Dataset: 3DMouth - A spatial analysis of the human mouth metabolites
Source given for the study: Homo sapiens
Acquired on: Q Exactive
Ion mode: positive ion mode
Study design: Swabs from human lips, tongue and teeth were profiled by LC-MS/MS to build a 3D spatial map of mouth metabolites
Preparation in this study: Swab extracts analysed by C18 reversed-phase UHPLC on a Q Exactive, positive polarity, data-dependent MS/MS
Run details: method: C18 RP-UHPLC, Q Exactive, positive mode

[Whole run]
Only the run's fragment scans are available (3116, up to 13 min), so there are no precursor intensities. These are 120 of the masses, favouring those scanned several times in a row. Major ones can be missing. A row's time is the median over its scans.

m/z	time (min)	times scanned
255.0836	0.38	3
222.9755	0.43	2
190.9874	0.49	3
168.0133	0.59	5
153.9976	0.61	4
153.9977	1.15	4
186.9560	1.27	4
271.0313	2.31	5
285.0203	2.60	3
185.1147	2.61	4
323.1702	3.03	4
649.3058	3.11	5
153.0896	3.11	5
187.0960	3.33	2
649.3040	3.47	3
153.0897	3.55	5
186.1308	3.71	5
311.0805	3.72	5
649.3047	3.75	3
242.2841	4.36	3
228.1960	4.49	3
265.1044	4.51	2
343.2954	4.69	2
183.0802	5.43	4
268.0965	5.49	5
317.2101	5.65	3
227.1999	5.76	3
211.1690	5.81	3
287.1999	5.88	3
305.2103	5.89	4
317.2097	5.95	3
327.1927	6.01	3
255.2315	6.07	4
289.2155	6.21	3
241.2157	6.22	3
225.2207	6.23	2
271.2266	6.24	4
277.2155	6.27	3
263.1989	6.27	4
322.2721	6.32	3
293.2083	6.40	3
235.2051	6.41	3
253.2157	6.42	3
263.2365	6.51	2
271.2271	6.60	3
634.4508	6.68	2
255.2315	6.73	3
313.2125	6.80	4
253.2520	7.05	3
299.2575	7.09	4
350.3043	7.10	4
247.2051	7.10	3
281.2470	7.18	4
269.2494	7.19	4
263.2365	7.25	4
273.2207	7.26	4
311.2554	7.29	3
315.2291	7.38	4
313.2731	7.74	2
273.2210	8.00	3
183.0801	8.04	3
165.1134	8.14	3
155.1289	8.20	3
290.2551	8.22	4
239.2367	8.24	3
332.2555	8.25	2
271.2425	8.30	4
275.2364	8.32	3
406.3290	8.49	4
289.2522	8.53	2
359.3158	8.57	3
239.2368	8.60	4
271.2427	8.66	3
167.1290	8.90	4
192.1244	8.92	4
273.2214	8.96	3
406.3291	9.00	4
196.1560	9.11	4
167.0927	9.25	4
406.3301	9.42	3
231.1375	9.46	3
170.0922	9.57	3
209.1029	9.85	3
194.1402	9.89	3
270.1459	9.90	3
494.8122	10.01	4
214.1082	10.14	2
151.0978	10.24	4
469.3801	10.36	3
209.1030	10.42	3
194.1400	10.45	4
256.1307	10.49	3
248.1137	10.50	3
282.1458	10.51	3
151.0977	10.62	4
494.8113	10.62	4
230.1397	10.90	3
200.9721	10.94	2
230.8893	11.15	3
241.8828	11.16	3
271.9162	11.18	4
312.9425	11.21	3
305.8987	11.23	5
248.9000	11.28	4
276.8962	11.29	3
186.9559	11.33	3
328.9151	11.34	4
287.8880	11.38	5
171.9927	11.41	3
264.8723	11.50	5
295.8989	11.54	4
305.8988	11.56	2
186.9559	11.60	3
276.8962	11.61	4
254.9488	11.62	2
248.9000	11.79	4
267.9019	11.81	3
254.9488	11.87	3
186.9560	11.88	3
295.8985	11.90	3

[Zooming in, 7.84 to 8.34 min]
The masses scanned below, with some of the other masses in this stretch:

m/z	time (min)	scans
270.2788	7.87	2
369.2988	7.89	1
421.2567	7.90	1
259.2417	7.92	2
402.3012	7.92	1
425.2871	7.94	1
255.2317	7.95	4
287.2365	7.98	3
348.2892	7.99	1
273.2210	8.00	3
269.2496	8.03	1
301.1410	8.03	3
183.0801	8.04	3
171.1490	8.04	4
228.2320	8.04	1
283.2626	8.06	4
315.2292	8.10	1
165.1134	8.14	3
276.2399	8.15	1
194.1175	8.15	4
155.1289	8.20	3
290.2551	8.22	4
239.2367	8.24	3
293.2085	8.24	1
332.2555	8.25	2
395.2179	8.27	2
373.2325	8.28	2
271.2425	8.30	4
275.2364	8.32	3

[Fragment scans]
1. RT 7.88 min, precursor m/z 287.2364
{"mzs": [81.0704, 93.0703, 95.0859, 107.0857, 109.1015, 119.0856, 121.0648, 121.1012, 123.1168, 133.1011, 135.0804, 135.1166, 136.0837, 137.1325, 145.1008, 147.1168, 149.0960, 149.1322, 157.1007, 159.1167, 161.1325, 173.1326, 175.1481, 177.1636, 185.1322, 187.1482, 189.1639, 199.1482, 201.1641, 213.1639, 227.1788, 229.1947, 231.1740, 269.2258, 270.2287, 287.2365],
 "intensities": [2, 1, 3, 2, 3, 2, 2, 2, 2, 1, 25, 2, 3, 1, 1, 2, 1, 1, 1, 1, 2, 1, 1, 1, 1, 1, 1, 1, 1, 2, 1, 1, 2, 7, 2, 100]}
By mass alone: 123.1168 C9H15+, 109.1015 C8H13+, 107.0857 C8H11+, 95.0859 C7H11+, 81.0704 C6H9+. No formula scored well. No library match.

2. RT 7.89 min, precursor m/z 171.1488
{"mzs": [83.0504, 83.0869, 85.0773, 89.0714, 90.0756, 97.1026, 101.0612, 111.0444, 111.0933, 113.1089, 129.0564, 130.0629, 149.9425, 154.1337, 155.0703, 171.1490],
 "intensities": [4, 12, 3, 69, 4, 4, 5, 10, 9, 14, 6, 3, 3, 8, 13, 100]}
Ion C9H19N2O+, likely [M+H]+ of C9H18N2O; structure open.

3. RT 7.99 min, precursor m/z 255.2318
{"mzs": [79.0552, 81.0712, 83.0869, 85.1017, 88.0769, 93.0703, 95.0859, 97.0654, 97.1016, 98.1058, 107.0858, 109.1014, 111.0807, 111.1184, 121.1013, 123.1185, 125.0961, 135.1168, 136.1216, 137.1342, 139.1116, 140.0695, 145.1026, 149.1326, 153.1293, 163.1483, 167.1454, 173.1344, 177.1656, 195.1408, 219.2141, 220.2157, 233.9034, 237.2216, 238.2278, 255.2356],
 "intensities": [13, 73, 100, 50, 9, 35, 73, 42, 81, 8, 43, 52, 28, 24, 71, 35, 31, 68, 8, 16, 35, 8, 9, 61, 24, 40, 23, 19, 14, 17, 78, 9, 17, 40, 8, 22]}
The ion is C16H31O2+. Likely class: Fatty Acyls.

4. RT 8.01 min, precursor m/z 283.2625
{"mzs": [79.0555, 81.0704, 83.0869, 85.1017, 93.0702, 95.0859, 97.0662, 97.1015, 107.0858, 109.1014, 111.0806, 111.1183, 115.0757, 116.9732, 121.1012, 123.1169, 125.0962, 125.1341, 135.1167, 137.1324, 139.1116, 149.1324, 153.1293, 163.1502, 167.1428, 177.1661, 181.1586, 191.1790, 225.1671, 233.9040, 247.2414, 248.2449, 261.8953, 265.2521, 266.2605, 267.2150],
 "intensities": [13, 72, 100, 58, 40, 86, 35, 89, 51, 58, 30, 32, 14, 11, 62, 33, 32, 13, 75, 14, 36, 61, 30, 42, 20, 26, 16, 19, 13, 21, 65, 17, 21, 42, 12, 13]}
The ion is C18H35O2+.

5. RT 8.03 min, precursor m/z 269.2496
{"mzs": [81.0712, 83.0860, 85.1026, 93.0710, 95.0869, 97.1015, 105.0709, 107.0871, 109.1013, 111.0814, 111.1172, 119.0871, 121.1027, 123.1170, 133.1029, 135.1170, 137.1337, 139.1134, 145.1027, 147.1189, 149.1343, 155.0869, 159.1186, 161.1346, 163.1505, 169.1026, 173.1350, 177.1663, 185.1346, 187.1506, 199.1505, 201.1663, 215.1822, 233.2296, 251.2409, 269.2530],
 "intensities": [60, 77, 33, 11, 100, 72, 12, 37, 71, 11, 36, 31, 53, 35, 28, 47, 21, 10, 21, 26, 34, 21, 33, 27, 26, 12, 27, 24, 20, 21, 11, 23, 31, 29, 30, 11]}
Mass differences fit H2O to 251.2409, 2 H2O to 233.2296. By mass alone: 137.1337 C10H17+, 123.1170 C9H15+, 111.1172 C8H15+, 97.1015 C7H13+, 83.0860 C6H11+. No formula scored well. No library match.

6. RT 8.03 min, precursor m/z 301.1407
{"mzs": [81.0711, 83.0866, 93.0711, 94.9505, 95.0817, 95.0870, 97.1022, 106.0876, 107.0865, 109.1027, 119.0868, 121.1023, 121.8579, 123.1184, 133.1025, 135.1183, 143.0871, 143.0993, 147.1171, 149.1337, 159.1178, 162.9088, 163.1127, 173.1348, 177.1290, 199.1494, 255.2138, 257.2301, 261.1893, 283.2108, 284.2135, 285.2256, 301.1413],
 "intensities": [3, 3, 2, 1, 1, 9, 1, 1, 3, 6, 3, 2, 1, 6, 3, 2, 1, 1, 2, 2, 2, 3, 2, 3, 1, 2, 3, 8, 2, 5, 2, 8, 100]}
Ion C16H22NaO4+, likely [M+Na]+ of C16H22O4; structure open. Another ion of the same compound would help confirm this.

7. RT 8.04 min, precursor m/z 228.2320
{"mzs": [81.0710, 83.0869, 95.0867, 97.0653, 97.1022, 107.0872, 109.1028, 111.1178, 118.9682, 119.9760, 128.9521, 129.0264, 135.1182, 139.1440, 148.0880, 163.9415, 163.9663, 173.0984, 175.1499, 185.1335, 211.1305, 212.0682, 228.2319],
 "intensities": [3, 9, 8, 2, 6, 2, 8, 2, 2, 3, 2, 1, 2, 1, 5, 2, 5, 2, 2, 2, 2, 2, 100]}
Tentative composition C14H30NO+.

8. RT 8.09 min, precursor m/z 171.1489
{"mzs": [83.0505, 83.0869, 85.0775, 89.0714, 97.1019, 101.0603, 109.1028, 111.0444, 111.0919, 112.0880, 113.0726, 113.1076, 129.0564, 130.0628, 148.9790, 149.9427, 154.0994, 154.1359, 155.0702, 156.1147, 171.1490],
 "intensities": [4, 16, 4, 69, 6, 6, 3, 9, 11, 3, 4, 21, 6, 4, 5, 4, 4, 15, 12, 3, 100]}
Ion C9H19N2O+, likely [M+H]+ of C9H18N2O; structure open.

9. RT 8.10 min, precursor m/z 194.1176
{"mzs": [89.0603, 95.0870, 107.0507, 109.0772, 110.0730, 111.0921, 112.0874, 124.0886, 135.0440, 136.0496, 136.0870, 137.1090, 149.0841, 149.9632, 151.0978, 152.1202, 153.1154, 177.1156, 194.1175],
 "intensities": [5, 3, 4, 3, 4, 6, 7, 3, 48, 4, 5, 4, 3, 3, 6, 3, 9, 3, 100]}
The ion is C11H16NO2+.

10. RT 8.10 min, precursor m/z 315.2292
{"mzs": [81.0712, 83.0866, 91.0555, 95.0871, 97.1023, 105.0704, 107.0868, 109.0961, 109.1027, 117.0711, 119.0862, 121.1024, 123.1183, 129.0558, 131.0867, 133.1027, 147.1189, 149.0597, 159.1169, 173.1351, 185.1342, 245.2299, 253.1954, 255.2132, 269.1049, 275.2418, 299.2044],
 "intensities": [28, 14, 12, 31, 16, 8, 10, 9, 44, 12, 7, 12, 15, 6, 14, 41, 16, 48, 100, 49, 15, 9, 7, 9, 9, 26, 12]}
By mass alone: 129.0558 C6H9O3+, 121.1024 C9H13+, 119.0862 C9H11+, 105.0704 C8H9+. No formula scored well. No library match.

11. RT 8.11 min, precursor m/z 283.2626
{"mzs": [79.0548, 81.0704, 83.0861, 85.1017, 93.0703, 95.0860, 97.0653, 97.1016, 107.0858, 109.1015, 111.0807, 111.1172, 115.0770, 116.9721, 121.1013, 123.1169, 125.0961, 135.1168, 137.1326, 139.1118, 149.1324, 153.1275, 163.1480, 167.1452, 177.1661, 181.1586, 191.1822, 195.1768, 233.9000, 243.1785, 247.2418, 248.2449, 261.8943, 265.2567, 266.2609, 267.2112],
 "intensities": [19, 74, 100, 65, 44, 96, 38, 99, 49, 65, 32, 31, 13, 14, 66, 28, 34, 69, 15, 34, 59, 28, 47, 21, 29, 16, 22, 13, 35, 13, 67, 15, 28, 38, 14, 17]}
The ion is C18H35O2+.

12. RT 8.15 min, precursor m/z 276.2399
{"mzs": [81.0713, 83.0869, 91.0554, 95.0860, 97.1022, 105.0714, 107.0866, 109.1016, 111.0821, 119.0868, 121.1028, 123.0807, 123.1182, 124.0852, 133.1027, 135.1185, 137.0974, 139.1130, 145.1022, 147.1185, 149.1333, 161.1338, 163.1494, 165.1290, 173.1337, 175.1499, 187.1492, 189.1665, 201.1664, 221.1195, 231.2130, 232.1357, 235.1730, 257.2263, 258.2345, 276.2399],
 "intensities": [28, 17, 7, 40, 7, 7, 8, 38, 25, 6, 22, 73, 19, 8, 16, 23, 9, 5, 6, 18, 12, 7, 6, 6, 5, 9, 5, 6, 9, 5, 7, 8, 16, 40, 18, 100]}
Tentative composition C19H31O+. The selected precursor is its M+1 isotope peak.

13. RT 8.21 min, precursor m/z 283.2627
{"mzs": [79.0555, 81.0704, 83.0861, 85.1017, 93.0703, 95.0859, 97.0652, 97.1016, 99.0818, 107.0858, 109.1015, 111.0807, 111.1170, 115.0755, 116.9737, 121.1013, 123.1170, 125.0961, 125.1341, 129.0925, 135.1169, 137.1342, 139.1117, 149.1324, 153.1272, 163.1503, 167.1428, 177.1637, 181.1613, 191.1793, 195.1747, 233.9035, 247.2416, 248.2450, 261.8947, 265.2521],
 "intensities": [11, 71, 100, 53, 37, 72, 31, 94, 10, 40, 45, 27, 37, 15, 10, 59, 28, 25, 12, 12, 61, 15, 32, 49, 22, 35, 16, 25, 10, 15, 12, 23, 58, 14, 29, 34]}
The ion is C18H35O2+.

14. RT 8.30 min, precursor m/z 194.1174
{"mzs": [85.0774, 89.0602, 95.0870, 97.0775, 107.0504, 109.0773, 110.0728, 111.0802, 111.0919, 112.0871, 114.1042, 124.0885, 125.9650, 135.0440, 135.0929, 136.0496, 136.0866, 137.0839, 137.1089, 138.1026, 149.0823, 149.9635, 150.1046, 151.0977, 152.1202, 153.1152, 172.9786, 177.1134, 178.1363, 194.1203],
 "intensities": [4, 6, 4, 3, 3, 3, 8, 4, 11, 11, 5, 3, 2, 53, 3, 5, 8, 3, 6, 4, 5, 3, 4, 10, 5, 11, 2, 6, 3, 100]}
Mass differences fit C3H9N to 135.0440. By mass alone: 138.1026 C7H12N3+, 89.0602 C4H9O2+. No formula scored well. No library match.

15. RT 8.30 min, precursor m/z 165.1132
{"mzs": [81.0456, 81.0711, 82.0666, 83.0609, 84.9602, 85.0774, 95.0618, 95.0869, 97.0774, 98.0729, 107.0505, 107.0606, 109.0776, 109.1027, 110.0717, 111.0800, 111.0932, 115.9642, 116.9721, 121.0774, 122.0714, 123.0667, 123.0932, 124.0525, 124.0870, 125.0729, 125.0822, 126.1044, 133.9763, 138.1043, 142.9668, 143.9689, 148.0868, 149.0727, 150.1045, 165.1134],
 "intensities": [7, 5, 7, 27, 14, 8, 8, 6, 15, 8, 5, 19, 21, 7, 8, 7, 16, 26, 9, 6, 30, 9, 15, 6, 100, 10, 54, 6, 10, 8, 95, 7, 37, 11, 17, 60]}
Mass differences fit NH3 to 148.0868. Tentative composition C8H13N4+. This scan alone may not settle the call.

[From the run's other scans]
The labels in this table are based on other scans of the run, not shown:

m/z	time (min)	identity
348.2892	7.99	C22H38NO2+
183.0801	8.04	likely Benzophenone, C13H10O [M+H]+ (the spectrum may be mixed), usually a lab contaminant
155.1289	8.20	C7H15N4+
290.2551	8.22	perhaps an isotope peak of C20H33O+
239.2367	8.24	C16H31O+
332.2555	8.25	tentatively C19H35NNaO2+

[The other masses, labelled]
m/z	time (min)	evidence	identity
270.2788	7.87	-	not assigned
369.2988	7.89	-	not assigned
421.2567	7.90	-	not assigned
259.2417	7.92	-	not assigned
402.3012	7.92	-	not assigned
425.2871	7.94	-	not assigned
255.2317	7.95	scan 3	C16H31O2+
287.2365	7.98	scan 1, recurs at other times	not assigned (perhaps background, or a peak's tail)
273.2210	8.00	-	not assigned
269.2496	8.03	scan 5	not assigned
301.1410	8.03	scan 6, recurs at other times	probably C16H22O4 [M+Na]+ (perhaps background, or a peak's tail)
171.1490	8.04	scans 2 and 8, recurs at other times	probably C9H18N2O [M+H]+ (perhaps background, or a peak's tail)
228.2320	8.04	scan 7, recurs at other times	tentatively C14H30NO+ (perhaps background, or a peak's tail)
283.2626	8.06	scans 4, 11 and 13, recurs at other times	C18H35O2+ (perhaps background, or a peak's tail)
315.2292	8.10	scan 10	not assigned
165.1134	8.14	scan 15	tentatively C8H13N4+
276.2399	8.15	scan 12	perhaps an isotope peak of C19H31O+
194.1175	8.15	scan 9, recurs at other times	C11H16NO2+ (perhaps background, or a peak's tail)
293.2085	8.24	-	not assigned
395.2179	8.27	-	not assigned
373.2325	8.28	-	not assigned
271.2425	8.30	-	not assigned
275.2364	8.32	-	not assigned